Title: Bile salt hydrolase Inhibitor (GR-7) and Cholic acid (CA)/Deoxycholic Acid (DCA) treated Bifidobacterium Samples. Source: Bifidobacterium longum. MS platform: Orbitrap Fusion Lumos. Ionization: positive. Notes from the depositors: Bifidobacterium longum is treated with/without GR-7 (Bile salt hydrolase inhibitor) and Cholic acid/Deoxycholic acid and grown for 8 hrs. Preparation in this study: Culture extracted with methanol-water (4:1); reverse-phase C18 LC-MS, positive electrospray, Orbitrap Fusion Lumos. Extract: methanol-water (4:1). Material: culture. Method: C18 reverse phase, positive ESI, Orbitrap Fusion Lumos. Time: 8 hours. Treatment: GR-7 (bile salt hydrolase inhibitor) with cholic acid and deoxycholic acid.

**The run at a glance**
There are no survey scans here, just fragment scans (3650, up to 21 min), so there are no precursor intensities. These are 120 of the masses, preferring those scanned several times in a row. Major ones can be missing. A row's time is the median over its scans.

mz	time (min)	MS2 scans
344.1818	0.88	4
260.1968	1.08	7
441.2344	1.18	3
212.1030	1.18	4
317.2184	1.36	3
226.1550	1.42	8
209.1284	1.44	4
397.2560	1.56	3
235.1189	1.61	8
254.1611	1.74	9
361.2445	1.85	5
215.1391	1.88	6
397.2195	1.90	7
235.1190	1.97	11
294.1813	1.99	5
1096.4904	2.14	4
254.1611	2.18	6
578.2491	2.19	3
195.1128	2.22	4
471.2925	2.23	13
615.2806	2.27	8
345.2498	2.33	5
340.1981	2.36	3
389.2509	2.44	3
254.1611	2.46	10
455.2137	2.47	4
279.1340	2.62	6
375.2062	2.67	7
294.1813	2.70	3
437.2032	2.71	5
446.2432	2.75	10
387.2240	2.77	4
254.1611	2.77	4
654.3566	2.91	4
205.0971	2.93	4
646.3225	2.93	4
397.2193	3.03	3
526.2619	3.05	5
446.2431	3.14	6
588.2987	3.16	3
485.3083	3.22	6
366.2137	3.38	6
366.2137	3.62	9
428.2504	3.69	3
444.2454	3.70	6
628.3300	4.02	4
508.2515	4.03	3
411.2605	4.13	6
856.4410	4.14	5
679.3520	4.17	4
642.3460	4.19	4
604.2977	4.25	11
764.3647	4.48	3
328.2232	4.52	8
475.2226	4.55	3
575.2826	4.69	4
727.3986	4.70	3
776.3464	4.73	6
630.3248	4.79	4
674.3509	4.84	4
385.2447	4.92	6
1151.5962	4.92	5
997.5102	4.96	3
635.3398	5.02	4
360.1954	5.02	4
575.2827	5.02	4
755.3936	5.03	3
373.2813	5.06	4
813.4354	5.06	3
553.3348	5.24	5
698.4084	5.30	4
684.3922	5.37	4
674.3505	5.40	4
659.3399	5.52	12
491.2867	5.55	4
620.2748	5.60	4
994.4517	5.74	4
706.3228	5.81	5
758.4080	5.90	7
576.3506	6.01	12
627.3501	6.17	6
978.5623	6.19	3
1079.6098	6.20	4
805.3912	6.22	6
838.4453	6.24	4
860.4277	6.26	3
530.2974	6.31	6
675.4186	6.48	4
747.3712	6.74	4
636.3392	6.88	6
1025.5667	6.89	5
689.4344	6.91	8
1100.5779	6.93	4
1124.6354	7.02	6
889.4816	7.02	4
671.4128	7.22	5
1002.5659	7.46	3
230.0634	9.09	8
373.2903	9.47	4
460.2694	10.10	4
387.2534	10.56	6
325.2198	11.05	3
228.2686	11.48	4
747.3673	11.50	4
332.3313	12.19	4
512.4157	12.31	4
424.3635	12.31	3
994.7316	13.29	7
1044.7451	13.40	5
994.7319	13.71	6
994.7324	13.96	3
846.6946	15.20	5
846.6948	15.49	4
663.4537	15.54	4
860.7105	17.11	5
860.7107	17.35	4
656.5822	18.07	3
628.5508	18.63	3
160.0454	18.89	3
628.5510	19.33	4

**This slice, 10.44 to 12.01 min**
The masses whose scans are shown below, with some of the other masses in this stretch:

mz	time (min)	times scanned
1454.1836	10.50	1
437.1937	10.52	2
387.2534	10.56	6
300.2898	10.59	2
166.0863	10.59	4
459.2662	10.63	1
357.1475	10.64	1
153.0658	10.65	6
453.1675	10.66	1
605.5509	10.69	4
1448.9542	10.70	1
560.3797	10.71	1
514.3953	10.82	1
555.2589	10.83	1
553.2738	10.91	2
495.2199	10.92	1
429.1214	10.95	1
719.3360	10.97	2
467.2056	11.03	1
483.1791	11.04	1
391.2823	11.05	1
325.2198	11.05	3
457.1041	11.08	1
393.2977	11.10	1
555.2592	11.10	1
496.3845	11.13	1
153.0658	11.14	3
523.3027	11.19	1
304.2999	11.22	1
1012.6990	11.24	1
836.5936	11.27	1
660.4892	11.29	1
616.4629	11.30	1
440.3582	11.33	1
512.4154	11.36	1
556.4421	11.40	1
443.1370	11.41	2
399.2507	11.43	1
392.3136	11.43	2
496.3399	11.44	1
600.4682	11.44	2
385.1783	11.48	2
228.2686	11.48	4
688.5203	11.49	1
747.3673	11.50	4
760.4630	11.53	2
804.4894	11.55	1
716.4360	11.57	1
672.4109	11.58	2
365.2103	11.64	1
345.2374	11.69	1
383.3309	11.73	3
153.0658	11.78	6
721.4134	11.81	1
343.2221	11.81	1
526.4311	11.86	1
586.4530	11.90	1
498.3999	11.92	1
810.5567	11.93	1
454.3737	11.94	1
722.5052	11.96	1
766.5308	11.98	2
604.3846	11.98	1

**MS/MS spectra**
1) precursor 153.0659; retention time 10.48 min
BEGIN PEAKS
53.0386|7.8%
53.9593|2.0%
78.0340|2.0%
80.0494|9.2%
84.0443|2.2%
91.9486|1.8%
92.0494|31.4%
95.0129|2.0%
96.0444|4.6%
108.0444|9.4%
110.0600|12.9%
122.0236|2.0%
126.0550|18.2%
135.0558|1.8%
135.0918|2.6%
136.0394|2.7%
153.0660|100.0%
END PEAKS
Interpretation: [M+H]+ of C7H8N2O2, probably N1-Methyl-4-pyridone-3-carboxamide, Cn1ccc(=O)c(C(N)=O)c1.
Possible structures for C7H8N2O2 [M+H]+ (probability): N1-Methyl-4-pyridone-3-carboxamide, Cn1ccc(=O)c(C(N)=O)c1, p=76% | N1-Methyl-2-pyridone-5-carboxamide, Cn1cc(C(N)=O)ccc1=O, p=19% | not listed, p=5%
Assigned peaks: 153.0660 = C7H9N2O2+ precursor | 136.0394 = C7H6NO2+ | 135.0558 = C7H7N2O+ | 126.0550 = C6H8NO2+ | 122.0236 = C6H4NO2+ | 110.0600 = C6H8NO+ | 108.0444 = C6H6NO+ | 96.0444 = C5H6NO+ | 95.0129 = C5H3O2+ | 92.0494 = C6H6N+ | 84.0443 = C4H6NO+ | 80.0494 = C5H6N+ | 78.0340 = C5H4N+ | 53.0386 = C4H5+

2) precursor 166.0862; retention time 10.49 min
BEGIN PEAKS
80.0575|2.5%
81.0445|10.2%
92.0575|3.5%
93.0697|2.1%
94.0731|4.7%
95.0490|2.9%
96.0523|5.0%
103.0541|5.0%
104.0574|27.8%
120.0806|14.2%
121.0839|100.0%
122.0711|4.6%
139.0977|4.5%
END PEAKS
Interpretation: Composition C9H12NO2+; not identified further. Much of the strong signal is not assigned to this ion.

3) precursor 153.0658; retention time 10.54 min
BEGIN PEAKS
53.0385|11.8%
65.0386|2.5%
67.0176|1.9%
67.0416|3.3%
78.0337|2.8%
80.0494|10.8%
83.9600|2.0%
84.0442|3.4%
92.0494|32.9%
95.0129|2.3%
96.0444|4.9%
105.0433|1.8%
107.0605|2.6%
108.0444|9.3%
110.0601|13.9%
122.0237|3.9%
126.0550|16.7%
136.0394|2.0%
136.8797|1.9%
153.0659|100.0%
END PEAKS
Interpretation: N1-Methyl-2-pyridone-5-carboxamide, Cn1cc(C(N)=O)ccc1=O or a close isomer (C7H8N2O2, [M+H]+). Likely class: Pyridines and derivatives.
Possible structures for C7H8N2O2 [M+H]+ (probability): N1-Methyl-2-pyridone-5-carboxamide, Cn1cc(C(N)=O)ccc1=O, p=48% | not listed, p=52%
Assigned peaks: 153.0659 = C7H9N2O2+ precursor | 136.0394 = C7H6NO2+ | 126.0550 = C6H8NO2+ | 122.0237 = C6H4NO2+ | 110.0601 = C6H8NO+ | 108.0444 = C6H6NO+ | 107.0605 = C6H7N2+ | 96.0444 = C5H6NO+ | 95.0129 = C5H3O2+ | 92.0494 = C6H6N+ | 84.0442 = C4H6NO+ | 80.0494 = C5H6N+ | 78.0337 = C5H4N+ | 67.0176 = C4H3O+ | 65.0386 = C5H5+ | 53.0385 = C4H5+

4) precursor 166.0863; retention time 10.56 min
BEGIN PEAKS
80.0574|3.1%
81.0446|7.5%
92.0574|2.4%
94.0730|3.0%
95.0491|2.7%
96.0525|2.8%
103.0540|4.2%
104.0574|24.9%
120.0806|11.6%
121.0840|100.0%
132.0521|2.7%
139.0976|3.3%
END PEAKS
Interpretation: Composition C9H12NO2+; not identified further. Much of the strong signal is not assigned to this ion.

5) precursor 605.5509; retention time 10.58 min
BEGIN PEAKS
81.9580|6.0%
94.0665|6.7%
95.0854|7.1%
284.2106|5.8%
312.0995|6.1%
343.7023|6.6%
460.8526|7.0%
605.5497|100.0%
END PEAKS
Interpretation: Best ion formula, uncertain: C39H73O4+. This scan alone may not settle the call.

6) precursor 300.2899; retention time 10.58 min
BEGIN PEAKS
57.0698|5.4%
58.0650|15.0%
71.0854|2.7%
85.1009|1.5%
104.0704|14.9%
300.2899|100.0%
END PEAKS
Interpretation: Composition C18H38NO2+; not identified further.
Possible structures (probability): laurcetium, CCCCCCCCCCCC[N+](C)(C)CC(=O)OCC as [M]+, p=6% | carboxymethyl-dimethyl-tetradecylazanium, CCCCCCCCCCCCCC[N+](C)(C)CC(=O)O as [M+H]+, p=4% | not listed, p=90%
Assigned peaks: 300.2899 = C18H38NO2+ precursor | 104.0704 = C4H10NO2+ | 85.1009 = C6H13+ | 71.0854 = C5H11+ | 58.0650 = C3H8N+ | 57.0698 = C4H9+

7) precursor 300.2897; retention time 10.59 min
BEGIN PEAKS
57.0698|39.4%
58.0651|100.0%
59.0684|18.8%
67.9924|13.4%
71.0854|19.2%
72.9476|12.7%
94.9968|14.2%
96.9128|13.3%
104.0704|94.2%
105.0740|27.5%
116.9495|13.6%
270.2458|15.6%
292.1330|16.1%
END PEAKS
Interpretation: Likely formula C18H37NO2 ([M+H]+, ion C18H38NO2+). This scan alone may not settle the call.
Possible structures for C18H38NO2 [M]+ (probability): laurcetium, CCCCCCCCCCCC[N+](C)(C)CC(=O)OCC, p=16% | not listed, p=84%
Assigned peaks: 104.0704 = C4H10NO2+ | 71.0854 = C5H11+ | 58.0651 = C3H8N+ | 57.0698 = C4H9+

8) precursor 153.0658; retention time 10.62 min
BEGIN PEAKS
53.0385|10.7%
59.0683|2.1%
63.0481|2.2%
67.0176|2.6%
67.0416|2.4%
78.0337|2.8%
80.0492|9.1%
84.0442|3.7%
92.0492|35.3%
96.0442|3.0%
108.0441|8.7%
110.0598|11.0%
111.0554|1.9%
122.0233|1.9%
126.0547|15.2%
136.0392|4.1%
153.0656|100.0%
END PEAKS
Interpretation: C7H8N2O2, [M+H]+: Cn1ccc(=O)c(C(=N)O)c1 or an isomer (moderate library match).
Assigned peaks: 153.0656 = C7H9N2O2+ precursor | 136.0392 = C7H6NO2+ | 108.0441 = C6H6NO+ | 92.0492 = C6H6N+ | 84.0442 = C4H6NO+ | 80.0492 = C5H6N+ | 78.0337 = C5H4N+ | 67.0176 = C4H3O+ | 53.0385 = C4H5+

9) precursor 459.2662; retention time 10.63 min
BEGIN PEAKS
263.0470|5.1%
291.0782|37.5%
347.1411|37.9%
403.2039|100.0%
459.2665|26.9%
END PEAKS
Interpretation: Best ion formula, uncertain: C27H40O4P+.
Assigned peaks: 459.2665 = C27H40O4P+ precursor | 403.2039 = C23H32O4P+ | 347.1411 = C19H24O4P+ | 291.0782 = C15H16O4P+ | 263.0470 = C13H12O4P+

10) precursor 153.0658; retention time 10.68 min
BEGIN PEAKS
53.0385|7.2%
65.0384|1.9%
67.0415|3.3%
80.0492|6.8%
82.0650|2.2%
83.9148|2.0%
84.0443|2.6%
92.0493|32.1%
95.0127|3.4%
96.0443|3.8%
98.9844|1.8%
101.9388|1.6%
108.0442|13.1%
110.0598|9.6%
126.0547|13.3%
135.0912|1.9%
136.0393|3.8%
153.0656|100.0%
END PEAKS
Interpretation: [M+H]+ of C7H8N2O2; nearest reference Cn1ccc(=O)c(C(=N)O)c1, or a close isomer. Could also be N1-Methyl-2-pyridone-5-carboxamide (Cn1cc(C(=N)O)ccc1=O).
Assigned peaks: 153.0656 = C7H9N2O2+ precursor | 136.0393 = C7H6NO2+ | 108.0442 = C6H6NO+ | 95.0127 = C5H3O2+ | 92.0493 = C6H6N+ | 84.0443 = C4H6NO+ | 80.0492 = C5H6N+ | 53.0385 = C4H5+

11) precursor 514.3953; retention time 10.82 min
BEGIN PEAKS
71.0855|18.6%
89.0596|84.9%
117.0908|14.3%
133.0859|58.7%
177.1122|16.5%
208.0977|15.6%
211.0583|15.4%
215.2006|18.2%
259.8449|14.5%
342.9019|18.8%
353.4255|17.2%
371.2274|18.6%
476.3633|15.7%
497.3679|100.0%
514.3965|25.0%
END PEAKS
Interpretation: Best ion formula, uncertain: C25H56NO9+.
Assigned peaks: 514.3965 = C25H56NO9+ precursor | 497.3679 = C25H53O9+ | 371.2274 = C16H35O9+ | 215.2006 = C13H27O2+ | 208.0977 = C11H14NO3+ | 177.1122 = C8H17O4+ | 133.0859 = C6H13O3+ | 117.0908 = C6H13O2+ | 89.0596 = C4H9O2+ | 71.0855 = C5H11+

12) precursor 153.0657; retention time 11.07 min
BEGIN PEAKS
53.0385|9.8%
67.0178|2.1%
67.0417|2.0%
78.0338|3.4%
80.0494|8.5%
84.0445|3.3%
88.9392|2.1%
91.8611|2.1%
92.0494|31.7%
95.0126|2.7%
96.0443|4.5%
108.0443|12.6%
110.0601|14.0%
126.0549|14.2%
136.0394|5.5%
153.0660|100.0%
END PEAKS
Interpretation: [M+H]+ of C7H8N2O2; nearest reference Cn1ccc(=O)c(C(=N)O)c1, or a close isomer. Compound class: Pyridines and derivatives.
Assigned peaks: 153.0660 = C7H9N2O2+ precursor | 136.0394 = C7H6NO2+ | 108.0443 = C6H6NO+ | 95.0126 = C5H3O2+ | 92.0494 = C6H6N+ | 84.0445 = C4H6NO+ | 80.0494 = C5H6N+ | 78.0338 = C5H4N+ | 67.0178 = C4H3O+ | 53.0385 = C4H5+

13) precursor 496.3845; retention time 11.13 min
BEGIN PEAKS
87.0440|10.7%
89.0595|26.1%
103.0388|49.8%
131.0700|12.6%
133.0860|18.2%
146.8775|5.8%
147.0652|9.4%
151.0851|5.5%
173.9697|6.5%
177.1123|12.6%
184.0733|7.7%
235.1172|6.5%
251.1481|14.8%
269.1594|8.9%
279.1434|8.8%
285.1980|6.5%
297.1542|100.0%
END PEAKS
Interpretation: Likely formula C25H50O8 ([M+NH4]+, ion C25H54NO8+). Likely class: Carboxylic acids and derivatives.
Assigned peaks: 297.1542 = C12H25O8+ | 269.1594 = C11H25O7+ | 251.1481 = C11H23O6+ | 235.1172 = C10H19O6+ | 177.1123 = C8H17O4+ | 147.0652 = C6H11O4+ | 133.0860 = C6H13O3+ | 131.0700 = C6H11O3+ | 103.0388 = C4H7O3+ | 89.0595 = C4H9O2+ | 87.0440 = C4H7O2+

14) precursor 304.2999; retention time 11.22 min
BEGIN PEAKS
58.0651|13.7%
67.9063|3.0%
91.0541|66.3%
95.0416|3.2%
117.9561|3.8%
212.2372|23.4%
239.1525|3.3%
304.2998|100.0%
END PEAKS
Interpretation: Benzododecinium, CCCCCCCCCCCC[N+](C)(C)Cc1ccccc1 or a close isomer (C21H38N, [M]+).
Assigned peaks: 304.2998 = C21H38N+ precursor | 212.2372 = C14H30N+ | 91.0541 = C7H7+ | 58.0651 = C3H8N+

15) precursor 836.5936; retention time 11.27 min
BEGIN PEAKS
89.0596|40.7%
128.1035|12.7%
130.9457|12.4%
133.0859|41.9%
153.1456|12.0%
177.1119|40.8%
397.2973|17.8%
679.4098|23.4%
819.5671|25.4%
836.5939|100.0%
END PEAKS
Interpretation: Composition C40H86NO16+; not identified further. Likely class: Organooxygen compounds.
Assigned peaks: 836.5939 = C40H86NO16+ precursor | 819.5671 = C40H83O16+ | 679.4098 = C30H63O16+ | 397.2973 = C26H39NO2+• | 177.1119 = C8H17O4+ | 133.0859 = C6H13O3+ | 89.0596 = C4H9O2+

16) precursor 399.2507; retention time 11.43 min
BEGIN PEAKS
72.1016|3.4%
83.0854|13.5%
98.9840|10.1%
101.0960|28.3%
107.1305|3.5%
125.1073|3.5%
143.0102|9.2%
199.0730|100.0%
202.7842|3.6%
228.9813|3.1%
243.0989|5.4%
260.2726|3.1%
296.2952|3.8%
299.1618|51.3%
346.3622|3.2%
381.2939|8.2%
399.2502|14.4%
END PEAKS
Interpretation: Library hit: Tri(butoxyethyl)phosphate; C18H39O7P; [M+H]+; CCCCOCCOP(=O)(OCCOCCCC)OCCOCCCC. Belongs to Organic acids and derivatives > Organic phosphoric acids and derivatives.
Assigned peaks: 399.2502 = C18H40O7P+ precursor | 299.1618 = C12H28O6P+ | 243.0989 = C8H20O6P+ | 199.0730 = C6H16O5P+ | 143.0102 = C2H8O5P+ | 101.0960 = C6H13O+ | 98.9840 = H4O4P+ | 83.0854 = C6H11+

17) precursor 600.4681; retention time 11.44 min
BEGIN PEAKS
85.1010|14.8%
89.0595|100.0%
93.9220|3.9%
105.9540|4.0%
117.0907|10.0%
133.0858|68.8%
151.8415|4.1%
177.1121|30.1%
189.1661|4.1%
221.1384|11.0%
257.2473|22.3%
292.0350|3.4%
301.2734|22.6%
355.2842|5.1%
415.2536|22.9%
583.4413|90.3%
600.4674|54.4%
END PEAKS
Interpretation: Level 3: C30H62O10 | [M+NH4]+ | Polidocanol or isomer | CCCCCCCCCCCCOCCOCCOCCOCCOCCOCCOCCOCCOCCO Chain, branch and double-bond positions are not determined. Belongs to Organic oxygen compounds / Organooxygen compounds.
Assigned peaks: 600.4674 = C30H66NO10+ precursor | 583.4413 = C30H63O10+ | 301.2734 = C18H37O3+ | 257.2473 = C16H33O2+ | 177.1121 = C8H17O4+ | 133.0858 = C6H13O3+ | 117.0907 = C6H13O2+ | 89.0595 = C4H9O2+ | 85.1010 = C6H13+

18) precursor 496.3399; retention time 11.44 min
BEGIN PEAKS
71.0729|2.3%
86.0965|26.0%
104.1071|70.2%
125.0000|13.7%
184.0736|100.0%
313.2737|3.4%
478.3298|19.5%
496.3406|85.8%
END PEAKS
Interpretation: LPC 16:0, C24H50NO7P, [M+H]+; lysophosphatidylcholine by its class-specific fragments.
Assigned peaks: 496.3406 = C24H51NO7P+ precursor | 478.3298 = C24H49NO6P+ | 184.0736 = C5H15NO4P+ | 125.0000 = C2H6O4P+ | 104.1071 = C5H14NO+ | 86.0965 = C5H12N+

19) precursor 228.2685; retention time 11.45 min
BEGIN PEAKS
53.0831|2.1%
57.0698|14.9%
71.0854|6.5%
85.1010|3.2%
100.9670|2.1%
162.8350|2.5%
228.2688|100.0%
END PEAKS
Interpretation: Composition C15H34N+; not identified further. Likely class: Organonitrogen compounds.
Assigned peaks: 228.2688 = C15H34N+ precursor | 85.1010 = C6H13+ | 71.0854 = C5H11+ | 57.0698 = C4H9+

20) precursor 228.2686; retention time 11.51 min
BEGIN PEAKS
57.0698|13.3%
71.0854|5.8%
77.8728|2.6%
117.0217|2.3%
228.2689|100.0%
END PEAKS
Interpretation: Composition C15H34N+; not identified further. Likely class: Organonitrogen compounds.
Assigned peaks: 228.2689 = C15H34N+ precursor | 71.0854 = C5H11+ | 57.0698 = C4H9+

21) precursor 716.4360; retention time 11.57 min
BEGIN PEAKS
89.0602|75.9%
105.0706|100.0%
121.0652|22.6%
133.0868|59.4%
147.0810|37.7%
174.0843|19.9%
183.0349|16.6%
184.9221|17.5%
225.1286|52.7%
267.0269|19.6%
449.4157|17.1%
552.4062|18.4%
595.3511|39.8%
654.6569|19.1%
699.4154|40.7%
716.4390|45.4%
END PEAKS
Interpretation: Best ion formula, uncertain: C40H62NO10+.
Assigned peaks: 716.4390 = C40H62NO10+ precursor | 595.3511 = C35H49NO7+• | 147.0810 = C10H11O+ | 121.0652 = C8H9O+ | 105.0706 = C8H9+

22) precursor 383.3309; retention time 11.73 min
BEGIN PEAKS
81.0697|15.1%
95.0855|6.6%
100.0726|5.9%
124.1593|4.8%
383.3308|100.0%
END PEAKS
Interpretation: Composition C27H43O+; not identified further. Likely class: Steroids and steroid derivatives.
Possible structures for C27H42O [M+H]+ (probability): 3,5-cholestadien-7-one, CC(C)CCCC(C)C1CCC2C3C(=O)C=C4C=CCCC4(C)C3CCC12C, p=48% | CC(C)CCCC(C)C1CCC2C3C(C=O)=C4C=CCCC4(C)C3CCC12C, p=12% | CC(C)CCCC(C)C1CCC2C3CC=C4C(=O)C=CCC4(C)C3CCC12C, p=3% | not listed, p=37%
Assigned peaks: 383.3308 = C27H43O+ precursor | 95.0855 = C7H11+ | 81.0697 = C6H9+

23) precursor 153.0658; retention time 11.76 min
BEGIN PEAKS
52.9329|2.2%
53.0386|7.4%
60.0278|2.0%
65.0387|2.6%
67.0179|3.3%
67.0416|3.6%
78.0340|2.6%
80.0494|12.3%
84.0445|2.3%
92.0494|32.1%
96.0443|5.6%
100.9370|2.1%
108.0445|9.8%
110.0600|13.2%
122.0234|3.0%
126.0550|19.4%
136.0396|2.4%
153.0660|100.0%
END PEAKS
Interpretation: N1-Methyl-2-pyridone-5-carboxamide, Cn1cc(C(N)=O)ccc1=O or a close isomer (C7H8N2O2, [M+H]+). Likely class: Pyridines and derivatives.
Possible structures for C7H8N2O2 [M+H]+ (probability): N1-Methyl-2-pyridone-5-carboxamide, Cn1cc(C(N)=O)ccc1=O, p=48% | not listed, p=52%
Assigned peaks: 153.0660 = C7H9N2O2+ precursor | 136.0396 = C7H6NO2+ | 126.0550 = C6H8NO2+ | 122.0234 = C6H4NO2+ | 110.0600 = C6H8NO+ | 108.0445 = C6H6NO+ | 96.0443 = C5H6NO+ | 92.0494 = C6H6N+ | 84.0445 = C4H6NO+ | 80.0494 = C5H6N+ | 78.0340 = C5H4N+ | 67.0179 = C4H3O+ | 65.0387 = C5H5+ | 53.0386 = C4H5+

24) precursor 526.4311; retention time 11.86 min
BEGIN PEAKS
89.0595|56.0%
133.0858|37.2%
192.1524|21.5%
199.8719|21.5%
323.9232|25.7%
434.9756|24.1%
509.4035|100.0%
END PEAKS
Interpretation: Best ion formula, uncertain: C27H60NO8+.
Assigned peaks: 509.4035 = C27H57O8+

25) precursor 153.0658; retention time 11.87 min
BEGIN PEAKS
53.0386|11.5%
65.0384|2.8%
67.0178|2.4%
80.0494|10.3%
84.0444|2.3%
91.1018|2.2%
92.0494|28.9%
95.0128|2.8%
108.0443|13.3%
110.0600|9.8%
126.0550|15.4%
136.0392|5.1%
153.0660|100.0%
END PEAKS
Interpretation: C7H8N2O2, [M+H]+: Cn1ccc(=O)c(C(=N)O)c1 or an isomer (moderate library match).
Assigned peaks: 153.0660 = C7H9N2O2+ precursor | 136.0392 = C7H6NO2+ | 108.0443 = C6H6NO+ | 95.0128 = C5H3O2+ | 92.0494 = C6H6N+ | 84.0444 = C4H6NO+ | 80.0494 = C5H6N+ | 67.0178 = C4H3O+ | 53.0386 = C4H5+

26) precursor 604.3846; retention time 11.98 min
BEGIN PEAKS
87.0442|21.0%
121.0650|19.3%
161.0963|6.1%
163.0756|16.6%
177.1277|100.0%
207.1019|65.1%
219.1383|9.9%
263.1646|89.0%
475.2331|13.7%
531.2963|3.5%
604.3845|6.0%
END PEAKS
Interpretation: Cc1cc(CCC(=O)OCCOCCOCCOC(=O)CCc2cc(C)c(O)c(C(C)(C)C)c2)cc(C(C)(C)C)c1O or a close isomer (C34H50O8, [M+NH4]+).
Possible structures for C34H50O8 [M+NH4]+ (probability): Cc1cc(CCC(=O)OCCOCCOCCOC(=O)CCc2cc(C)c(O)c(C(C)(C)C)c2)cc(C(C)(C)C)c1O, p=45% | not listed, p=55%
Assigned peaks: 604.3845 = C34H54NO8+ precursor | 475.2331 = C26H35O8+ | 263.1646 = C16H23O3+ | 219.1383 = C14H19O2+ | 207.1019 = C12H15O3+ | 177.1277 = C12H17O+ | 163.0756 = C10H11O2+ | 161.0963 = C11H13O+ | 121.0650 = C8H9O+ | 87.0442 = C4H7O2+

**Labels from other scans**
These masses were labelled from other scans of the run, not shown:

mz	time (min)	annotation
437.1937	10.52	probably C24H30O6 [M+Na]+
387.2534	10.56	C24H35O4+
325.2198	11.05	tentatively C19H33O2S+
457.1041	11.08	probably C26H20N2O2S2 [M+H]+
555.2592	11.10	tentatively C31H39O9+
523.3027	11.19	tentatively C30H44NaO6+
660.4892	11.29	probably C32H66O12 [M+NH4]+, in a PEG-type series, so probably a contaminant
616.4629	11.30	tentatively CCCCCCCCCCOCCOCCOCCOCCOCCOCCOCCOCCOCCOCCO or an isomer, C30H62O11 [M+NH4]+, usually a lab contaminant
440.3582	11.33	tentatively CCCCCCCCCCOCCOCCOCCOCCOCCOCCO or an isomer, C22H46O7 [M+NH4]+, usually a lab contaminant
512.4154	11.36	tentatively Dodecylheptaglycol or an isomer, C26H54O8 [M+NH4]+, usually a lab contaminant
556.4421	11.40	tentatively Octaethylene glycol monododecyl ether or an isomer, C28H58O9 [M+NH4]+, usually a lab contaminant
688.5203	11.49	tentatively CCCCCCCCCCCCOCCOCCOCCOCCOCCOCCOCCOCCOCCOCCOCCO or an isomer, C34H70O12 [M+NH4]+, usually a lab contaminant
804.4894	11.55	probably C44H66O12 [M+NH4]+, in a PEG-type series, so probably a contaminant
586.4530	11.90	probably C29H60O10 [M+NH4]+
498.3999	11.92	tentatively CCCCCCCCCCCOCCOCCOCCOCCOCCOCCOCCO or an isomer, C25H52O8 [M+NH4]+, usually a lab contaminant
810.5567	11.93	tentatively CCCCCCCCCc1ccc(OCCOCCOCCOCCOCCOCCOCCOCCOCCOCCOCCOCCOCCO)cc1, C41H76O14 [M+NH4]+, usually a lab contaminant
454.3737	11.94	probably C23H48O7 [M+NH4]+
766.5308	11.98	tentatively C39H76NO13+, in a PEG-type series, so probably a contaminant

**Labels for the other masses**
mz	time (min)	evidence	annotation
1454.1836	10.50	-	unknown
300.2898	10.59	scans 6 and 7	probably C18H37NO2 [M+H]+
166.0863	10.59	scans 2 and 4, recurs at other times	probably C9H12NO2+ (the spectrum may be mixed) (perhaps background, or a peak's tail)
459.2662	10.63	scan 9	tentatively C27H40O4P+
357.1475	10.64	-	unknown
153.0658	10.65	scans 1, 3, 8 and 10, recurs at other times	likely N1-Methyl-4-pyridone-3-carboxamide, C7H8N2O2 [M+H]+ (perhaps background, or a peak's tail)
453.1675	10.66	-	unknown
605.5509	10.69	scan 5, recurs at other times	tentatively C39H73O4+ (perhaps background, or a peak's tail)
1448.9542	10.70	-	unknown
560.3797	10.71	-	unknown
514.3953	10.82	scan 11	tentatively C25H56NO9+
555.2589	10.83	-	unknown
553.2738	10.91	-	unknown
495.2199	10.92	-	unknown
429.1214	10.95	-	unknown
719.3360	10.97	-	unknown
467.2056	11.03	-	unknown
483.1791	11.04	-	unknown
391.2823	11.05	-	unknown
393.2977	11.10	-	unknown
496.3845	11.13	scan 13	probably C25H50O8 [M+NH4]+
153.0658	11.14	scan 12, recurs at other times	tentatively Cn1ccc(=O)c(C(=N)O)c1 or an isomer, C7H8N2O2 [M+H]+ (perhaps background, or a peak's tail)
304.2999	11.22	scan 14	Benzododecinium or an isomer, C21H38N [M]+, usually a lab contaminant
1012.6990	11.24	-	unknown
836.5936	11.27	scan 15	C40H86NO16+
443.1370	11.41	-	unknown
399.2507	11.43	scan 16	putatively Tri(butoxyethyl)phosphate, C18H39O7P [M+H]+, usually a lab contaminant
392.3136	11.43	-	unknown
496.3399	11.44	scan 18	LPC 16:0, C24H50NO7P [M+H]+
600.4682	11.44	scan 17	tentatively Polidocanol or an isomer, C30H62O10 [M+NH4]+, usually a lab contaminant
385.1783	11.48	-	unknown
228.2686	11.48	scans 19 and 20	C15H34N+
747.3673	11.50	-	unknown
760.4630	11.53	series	probably a PEG-type polymer or detergent, in a series 44.026 Da apart in neutral mass
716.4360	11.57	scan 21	tentatively C40H62NO10+, in a PEG-type series, so probably a contaminant
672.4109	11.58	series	probably a PEG-type polymer or detergent, in a series 44.026 Da apart in neutral mass
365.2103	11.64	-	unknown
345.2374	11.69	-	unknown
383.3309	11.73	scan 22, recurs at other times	C27H43O+ (perhaps background, or a peak's tail)
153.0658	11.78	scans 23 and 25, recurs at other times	N1-Methyl-2-pyridone-5-carboxamide or an isomer, C7H8N2O2 [M+H]+ (perhaps background, or a peak's tail)
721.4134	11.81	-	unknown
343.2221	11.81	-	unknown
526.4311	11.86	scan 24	tentatively C27H60NO8+
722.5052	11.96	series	probably a PEG-type polymer or detergent, in a series 44.026 Da apart in neutral mass
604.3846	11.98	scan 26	Cc1cc(CCC(=O)OCCOCCOCCOC(=O)CCc2cc(C)c(O)c(C(C)(C)C)c2)cc(C(C)(C)C)c1O or an isomer, C34H50O8 [M+NH4]+, usually a lab contaminant